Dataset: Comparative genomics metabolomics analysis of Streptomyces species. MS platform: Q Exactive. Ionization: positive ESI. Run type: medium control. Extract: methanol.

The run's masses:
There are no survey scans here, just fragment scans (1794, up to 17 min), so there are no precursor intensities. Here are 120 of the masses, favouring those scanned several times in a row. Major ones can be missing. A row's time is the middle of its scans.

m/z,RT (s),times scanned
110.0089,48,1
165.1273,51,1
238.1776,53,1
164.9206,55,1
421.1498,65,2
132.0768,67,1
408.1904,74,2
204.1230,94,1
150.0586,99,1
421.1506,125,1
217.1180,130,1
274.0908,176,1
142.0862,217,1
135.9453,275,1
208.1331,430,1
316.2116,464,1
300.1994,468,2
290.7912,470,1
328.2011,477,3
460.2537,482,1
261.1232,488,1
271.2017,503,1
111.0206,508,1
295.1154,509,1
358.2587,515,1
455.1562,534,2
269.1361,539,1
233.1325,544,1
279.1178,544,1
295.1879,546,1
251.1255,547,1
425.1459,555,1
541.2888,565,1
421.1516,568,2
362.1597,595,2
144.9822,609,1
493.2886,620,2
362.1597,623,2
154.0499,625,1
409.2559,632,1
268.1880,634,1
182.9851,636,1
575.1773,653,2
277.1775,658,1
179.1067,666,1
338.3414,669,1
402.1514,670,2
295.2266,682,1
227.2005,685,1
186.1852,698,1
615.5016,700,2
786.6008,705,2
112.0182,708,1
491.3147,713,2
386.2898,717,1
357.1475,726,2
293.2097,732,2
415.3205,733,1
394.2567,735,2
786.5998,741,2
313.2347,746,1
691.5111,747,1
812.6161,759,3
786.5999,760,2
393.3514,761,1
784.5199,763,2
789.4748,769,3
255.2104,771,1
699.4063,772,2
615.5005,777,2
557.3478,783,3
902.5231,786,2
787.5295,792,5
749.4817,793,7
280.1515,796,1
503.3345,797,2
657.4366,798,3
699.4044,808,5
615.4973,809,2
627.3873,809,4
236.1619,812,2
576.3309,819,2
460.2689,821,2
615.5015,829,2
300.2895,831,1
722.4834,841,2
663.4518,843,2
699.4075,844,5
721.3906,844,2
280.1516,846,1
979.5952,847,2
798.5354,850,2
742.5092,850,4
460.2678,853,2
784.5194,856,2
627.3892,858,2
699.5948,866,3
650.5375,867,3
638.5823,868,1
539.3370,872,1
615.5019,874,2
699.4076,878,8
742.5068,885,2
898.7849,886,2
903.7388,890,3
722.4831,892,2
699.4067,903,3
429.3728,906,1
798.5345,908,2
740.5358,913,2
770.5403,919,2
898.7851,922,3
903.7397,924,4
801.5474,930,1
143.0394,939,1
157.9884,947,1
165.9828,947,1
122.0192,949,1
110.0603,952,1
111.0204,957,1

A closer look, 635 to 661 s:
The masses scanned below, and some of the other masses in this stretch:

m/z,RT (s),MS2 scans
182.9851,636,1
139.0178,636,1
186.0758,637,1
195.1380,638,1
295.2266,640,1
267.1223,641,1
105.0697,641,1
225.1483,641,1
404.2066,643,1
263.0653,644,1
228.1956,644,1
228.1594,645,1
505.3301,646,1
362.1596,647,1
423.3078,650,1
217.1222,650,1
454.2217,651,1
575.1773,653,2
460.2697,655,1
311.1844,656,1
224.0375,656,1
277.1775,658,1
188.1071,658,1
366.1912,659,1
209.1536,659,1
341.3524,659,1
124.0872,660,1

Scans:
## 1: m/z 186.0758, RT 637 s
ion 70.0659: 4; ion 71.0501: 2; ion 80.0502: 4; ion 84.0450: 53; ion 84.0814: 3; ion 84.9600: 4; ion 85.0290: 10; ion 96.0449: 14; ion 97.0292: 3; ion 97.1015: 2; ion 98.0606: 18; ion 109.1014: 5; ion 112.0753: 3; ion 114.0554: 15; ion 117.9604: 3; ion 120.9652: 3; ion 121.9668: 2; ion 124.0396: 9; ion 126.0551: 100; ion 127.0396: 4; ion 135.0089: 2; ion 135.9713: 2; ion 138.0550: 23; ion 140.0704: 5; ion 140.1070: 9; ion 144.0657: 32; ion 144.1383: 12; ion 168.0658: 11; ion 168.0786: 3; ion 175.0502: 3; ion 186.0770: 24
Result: Assigned ions: 144.0657 C6H10NO3+, 138.0550 C7H8NO2+, 126.0551 C6H8NO2+, 84.0450 C4H6NO+. Ion formula C8H12NO4+; adduct and structure open. (p = 1.00)

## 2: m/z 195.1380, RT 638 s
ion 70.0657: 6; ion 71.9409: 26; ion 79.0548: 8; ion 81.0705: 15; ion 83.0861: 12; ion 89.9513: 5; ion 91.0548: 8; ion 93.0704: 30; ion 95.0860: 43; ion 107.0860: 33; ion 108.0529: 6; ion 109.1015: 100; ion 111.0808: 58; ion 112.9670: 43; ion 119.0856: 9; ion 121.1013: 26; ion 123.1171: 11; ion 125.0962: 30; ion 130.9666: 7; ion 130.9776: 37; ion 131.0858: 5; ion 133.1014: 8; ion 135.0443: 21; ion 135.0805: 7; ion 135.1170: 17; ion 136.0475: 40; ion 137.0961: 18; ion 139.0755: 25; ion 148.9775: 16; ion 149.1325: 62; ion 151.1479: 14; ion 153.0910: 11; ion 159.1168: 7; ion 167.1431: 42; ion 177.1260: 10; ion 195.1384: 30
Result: Assigned ions: 149.1325 C11H17+, 111.0808 C7H11O+, 109.1015 C8H13+. Ion formula C12H19O2+; adduct and structure open. (p = 1.00)

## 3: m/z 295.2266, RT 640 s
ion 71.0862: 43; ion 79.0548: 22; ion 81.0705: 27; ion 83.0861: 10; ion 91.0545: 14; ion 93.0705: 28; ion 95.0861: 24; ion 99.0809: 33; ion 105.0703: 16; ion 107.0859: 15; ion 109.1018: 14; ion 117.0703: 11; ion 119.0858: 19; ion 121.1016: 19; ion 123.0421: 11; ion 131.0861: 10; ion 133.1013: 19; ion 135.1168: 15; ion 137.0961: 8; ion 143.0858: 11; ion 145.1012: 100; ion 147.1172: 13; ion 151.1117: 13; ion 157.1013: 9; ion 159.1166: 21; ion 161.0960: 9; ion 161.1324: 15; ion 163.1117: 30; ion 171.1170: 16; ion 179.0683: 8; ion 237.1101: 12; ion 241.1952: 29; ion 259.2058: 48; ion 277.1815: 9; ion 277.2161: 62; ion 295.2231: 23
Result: Fragment formulas: 277.2161 C18H29O2+, 259.2058 C18H27O+, 241.1952 C18H25+, 163.1117 C11H15O+, 145.1012 C11H13+, 99.0809 C6H11O+. Level 3: related to FA 18:2;O, with -H2 (-2.0157 Da). So [M+H]+ of C18H30O3. Probably two fewer hydrogens (one more ring or double bond); the site is not known. Treat the relationship as a lead only.

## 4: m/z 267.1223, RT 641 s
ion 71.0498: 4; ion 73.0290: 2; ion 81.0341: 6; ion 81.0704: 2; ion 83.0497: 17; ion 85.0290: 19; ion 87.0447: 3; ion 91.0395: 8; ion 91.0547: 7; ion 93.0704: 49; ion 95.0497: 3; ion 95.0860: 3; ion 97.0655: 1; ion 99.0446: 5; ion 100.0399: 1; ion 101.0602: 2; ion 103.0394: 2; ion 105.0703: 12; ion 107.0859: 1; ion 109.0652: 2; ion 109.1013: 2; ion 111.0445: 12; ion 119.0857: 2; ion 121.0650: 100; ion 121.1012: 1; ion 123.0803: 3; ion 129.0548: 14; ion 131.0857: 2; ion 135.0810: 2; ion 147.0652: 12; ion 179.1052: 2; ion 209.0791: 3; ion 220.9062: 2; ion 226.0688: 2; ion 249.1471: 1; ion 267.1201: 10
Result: Assigned product ions: 121.0650 C8H9O+, 93.0704 C7H9+, 85.0290 C4H5O2+, 83.0497 C5H7O+. Ion formula C14H19O5+; adduct and structure open. (p = 1.00).
Structure candidates for C14H20O6 [M+H-H2O]+, most likely first:
Cc1ccc(C2OC(CO)C(O)C(C(O)CO)O2)cc1, p=0.06
Cc1ccc(C2OCC(O)C(C(O)C(O)CO)O2)cc1, p=0.06
other, p=0.88

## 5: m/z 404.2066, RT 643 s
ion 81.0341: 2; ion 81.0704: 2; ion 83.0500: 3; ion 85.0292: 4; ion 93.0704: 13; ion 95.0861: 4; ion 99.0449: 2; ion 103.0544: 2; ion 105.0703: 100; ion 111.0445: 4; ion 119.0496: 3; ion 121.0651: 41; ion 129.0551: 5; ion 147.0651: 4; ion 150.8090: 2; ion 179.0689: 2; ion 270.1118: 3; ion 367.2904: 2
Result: Assigned ions: 129.0551 C6H9O3+, 121.0651 C8H9O+, 105.0703 C8H9+, 93.0704 C7H9+. C22H30NO6+; most likely C22H26O6 as [M+NH4]+. No structure assigned. (p = 0.96).
Structure candidates for C22H26O6 [M+NH4]+, most likely first:
Cc1ccc(C2OC3COC(c4ccc(C)cc4)OC3C(C(O)CO)O2)cc1, p=0.47
Cc1ccc(C2OCC(C(O)C(O)C3COC(c4ccc(C)cc4)O3)O2)cc1, p=0.09
Cc1ccccc1C1OC2COC(c3ccccc3C)OC2C(C(O)CO)O1, p=0.04
Cc1ccc(C2OCC(C3OC(c4ccc(C)cc4)OC3C(O)CO)O2)cc1, p=0.03
other, p=0.37

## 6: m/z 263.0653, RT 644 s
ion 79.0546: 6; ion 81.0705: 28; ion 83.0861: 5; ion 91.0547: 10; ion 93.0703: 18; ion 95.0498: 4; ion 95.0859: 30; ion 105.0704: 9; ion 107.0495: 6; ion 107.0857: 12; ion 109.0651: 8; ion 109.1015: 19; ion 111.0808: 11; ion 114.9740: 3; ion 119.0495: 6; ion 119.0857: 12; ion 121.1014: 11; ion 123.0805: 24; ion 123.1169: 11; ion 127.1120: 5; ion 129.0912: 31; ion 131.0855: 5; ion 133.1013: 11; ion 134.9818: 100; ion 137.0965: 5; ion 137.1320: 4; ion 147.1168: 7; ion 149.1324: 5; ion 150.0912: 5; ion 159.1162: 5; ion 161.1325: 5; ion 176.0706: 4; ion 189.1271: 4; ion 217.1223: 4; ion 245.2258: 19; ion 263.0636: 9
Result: Candidate ion formulas, none certain: C8H17NaO6P+ 0.23. By mass alone: 111.0808 C7H11O+, 105.0704 C8H9+, 93.0703 C7H9+, 91.0547 C7H7+, 81.0705 C6H9+.

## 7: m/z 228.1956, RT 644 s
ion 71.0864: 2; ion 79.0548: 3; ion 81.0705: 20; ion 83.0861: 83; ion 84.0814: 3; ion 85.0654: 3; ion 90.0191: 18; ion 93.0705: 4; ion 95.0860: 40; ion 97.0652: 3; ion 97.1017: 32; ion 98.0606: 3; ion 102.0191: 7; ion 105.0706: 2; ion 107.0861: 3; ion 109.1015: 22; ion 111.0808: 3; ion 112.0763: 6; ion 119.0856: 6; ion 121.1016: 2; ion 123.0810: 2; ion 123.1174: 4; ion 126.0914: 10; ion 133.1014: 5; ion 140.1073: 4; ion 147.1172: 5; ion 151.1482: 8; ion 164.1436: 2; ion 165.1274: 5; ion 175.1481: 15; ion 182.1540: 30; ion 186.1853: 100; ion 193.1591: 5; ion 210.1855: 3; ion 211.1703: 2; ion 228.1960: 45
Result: Peaks explained: 186.1853 C11H24NO+, 95.0860 C7H11+, 83.0861 C6H11+. Ion formula C13H26NO2+; adduct and structure open. (p = 1.00)

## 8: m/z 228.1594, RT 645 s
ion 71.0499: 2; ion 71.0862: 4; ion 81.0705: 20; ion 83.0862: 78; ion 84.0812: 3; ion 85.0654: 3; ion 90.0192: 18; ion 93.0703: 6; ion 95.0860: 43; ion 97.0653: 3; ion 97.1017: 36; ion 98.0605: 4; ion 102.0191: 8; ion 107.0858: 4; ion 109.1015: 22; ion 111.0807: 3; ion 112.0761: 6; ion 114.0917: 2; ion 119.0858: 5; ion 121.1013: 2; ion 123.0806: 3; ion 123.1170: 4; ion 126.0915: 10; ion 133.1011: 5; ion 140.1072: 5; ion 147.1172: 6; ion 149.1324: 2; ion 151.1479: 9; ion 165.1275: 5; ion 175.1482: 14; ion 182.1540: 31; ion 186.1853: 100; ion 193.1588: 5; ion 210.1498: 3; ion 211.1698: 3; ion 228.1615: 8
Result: Assigned product ions: 182.1540 C11H20NO+, 97.1017 C7H13+, 95.0860 C7H11+, 83.0862 C6H11+. Ion formula C12H22NO3+; adduct and structure open. (p = 0.99).
Structure candidates for C12H21NO3 [M+H]+, most likely first:
CCCCCC=CCCCNC(=O)C(=O)O (in silico), p=0.13
other, p=0.87

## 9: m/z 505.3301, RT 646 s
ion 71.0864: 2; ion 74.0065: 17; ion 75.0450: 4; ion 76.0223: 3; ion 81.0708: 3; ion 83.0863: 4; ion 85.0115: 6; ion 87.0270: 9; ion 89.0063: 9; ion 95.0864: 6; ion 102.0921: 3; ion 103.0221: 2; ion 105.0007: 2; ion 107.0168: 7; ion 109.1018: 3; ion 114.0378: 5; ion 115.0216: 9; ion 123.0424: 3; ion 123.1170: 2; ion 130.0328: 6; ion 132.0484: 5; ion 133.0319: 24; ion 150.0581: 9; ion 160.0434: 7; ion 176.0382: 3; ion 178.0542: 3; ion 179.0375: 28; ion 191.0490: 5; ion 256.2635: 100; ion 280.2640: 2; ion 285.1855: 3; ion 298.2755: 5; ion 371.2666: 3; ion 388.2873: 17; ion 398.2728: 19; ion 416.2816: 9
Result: Peaks explained: 256.2635 C16H34NO+, 179.0375 C6H11O4S+. C25H49N2O6S+; most likely C25H48N2O6S as [M+H]+. No structure assigned. (p = 0.79).
Structure candidates for C25H48N2O6S [M+H]+, most likely first:
CCCCCCCCCCCCCCCC(=O)NC(CSCC(O)CO)C(=O)NC(C)C(=O)O (in silico), p=0.15
other, p=0.85

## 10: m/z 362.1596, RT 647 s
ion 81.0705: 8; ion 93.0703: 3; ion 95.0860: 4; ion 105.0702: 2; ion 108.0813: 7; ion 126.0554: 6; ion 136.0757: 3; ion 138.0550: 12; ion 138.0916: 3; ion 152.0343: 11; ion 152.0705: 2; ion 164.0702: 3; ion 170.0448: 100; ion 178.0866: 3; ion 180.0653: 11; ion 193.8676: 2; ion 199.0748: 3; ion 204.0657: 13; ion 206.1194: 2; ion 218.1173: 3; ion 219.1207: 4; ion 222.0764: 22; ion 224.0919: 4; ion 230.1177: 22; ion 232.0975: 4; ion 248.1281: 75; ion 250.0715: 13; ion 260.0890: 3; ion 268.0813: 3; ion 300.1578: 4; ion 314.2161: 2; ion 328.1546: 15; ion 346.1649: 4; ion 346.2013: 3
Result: Peaks explained: 248.1281 C14H18NO3+, 170.0448 C7H8NO4+. Ion formula C19H24NO6+; adduct and structure open. (p = 0.93)

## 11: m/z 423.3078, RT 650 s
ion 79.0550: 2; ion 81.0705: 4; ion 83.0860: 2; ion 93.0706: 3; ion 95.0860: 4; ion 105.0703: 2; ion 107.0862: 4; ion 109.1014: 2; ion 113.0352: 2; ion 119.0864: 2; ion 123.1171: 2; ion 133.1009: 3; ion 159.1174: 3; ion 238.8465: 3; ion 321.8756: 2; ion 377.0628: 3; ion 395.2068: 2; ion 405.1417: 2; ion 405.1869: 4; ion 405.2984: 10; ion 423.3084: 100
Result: Candidate ion formulas, none certain: C21H39N6O3+ 0.66. If right, neutral C21H38N6O3, [M+H]+. Under C21H39N6O3+: peaks explained: 405.2984 C21H37N6O2+, 107.0862 C8H11+. Mass differences fit H2O to 405.2984.

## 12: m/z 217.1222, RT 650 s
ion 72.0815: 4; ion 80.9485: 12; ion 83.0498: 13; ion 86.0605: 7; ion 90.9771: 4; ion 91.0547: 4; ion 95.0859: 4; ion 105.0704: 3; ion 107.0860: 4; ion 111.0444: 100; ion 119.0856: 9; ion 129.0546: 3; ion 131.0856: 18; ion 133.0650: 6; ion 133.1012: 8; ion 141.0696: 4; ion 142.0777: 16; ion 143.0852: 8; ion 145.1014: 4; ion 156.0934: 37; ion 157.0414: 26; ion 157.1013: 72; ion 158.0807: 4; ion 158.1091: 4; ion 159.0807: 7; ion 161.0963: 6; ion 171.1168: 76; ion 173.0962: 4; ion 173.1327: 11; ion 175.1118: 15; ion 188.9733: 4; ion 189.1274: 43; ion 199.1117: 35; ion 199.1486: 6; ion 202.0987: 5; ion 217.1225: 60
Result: Ion formula C14H17O2+; adduct and structure open. (p = 1.00)

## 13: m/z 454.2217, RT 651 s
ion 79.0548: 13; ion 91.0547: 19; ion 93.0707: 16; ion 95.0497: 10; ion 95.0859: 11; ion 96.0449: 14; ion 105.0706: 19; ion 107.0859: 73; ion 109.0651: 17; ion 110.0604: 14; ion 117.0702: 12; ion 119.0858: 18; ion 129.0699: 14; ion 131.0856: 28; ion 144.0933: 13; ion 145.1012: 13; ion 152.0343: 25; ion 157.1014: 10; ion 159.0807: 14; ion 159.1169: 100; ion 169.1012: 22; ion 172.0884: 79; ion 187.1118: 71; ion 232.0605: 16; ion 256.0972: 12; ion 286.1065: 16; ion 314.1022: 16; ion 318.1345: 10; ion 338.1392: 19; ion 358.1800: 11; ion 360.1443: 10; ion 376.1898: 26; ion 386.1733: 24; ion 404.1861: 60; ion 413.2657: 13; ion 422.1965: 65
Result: Fragments: 187.1118 C13H15O+, 159.1169 C12H15+, 107.0859 C8H11+. Ion formula C26H32NO6+; adduct and structure open. (p = 0.94)

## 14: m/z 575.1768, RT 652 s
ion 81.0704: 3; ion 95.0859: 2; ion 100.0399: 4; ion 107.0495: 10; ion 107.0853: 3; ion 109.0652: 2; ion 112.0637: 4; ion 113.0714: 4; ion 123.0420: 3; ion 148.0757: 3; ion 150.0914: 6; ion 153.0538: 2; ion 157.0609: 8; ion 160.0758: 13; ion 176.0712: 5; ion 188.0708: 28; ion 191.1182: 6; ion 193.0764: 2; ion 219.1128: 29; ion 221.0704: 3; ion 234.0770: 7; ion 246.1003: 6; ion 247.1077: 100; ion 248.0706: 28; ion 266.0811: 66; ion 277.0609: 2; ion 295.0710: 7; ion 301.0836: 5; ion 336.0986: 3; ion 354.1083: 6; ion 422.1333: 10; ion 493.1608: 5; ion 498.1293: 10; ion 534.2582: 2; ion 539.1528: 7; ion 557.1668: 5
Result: Candidate ion formulas, none certain: C29H27N4O9+ 0.36. By mass alone: 157.0609 C6H9N2O3+, 150.0914 C9H12NO+, 107.0495 C7H7O+.

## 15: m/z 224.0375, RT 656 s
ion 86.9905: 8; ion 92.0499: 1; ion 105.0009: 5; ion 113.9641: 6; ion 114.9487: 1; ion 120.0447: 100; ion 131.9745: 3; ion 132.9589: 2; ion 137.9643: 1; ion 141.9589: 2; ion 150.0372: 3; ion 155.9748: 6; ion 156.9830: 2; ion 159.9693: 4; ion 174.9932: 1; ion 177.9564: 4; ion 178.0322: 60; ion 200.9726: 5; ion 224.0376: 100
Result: Neutral losses: CH2O2 (formic acid (or H2O + CO)) to 178.0322. [M+H]+ of Dihydroaeruginoic acid (C10H9NO3S); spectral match. O=C(O)C1CSC(c2ccccc2O)=N1

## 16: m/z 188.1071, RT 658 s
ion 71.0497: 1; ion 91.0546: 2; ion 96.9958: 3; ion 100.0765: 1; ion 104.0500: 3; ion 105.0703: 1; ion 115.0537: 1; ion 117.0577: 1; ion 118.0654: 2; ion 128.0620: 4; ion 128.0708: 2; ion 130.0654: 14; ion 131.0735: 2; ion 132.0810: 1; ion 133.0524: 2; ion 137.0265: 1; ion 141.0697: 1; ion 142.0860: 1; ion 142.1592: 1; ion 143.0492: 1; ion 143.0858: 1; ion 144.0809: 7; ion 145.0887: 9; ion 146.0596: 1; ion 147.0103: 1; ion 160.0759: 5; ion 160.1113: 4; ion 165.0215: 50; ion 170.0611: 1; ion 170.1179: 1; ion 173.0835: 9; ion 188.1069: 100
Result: Peaks explained: 144.0809 C10H10N+, 130.0654 C9H8N+. Ion formula C12H14NO+; adduct and structure open.

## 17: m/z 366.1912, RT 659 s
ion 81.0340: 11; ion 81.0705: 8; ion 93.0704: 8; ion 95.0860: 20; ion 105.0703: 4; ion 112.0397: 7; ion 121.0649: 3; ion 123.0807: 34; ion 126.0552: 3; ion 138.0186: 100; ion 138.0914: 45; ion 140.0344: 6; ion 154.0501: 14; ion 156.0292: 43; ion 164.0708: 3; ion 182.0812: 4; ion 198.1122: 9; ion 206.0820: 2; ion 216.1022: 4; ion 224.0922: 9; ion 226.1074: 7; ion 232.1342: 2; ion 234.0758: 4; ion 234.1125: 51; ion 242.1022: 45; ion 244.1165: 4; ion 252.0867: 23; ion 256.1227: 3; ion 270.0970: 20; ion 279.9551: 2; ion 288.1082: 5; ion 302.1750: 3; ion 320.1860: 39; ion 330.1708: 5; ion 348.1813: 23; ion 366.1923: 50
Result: Fragments: 234.1125 C13H16NO3+, 138.0186 C6H4NO3+. C19H28NO6+; most likely C19H27NO6 as [M+H]+. No structure assigned. (p = 0.98).
Structure candidates for C19H27NO6 [M+H]+, most likely first:
Harzianic acid, CCCC=CC=CC(O)=C1C(=O)C(CC(O)(C(=O)O)C(C)C)N(C)C1=O, p=0.45
other, p=0.55

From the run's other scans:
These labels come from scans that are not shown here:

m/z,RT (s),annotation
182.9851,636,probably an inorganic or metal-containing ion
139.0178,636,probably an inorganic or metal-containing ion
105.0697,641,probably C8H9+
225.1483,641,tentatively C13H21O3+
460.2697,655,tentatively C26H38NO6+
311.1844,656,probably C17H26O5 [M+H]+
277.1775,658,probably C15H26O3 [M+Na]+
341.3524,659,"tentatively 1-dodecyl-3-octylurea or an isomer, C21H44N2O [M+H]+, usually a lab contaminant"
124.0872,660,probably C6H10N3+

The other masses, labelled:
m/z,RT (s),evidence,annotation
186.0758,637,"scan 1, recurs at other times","C8H12NO4+ (perhaps background, or a peak's tail)"
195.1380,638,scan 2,C12H19O2+
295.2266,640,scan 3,probably C18H30O3 [M+H]+
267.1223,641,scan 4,C14H19O5+
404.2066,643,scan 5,probably C22H26O6 [M+NH4]+
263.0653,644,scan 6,unknown
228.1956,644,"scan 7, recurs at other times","C13H26NO2+ (perhaps background, or a peak's tail)"
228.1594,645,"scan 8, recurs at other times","C12H22NO3+ (perhaps background, or a peak's tail)"
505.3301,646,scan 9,probably C25H48N2O6S [M+H]+
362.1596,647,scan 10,C19H24NO6+
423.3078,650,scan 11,unknown
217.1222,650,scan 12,C14H17O2+
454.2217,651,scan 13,C26H32NO6+
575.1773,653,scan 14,unknown
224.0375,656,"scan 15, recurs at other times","putatively Dihydroaeruginoic acid, C10H9NO3S [M+H]+ (perhaps background, or a peak's tail)"
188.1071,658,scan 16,probably C12H14NO+
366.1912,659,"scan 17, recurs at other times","probably C19H27NO6 [M+H]+ (perhaps background, or a peak's tail)"
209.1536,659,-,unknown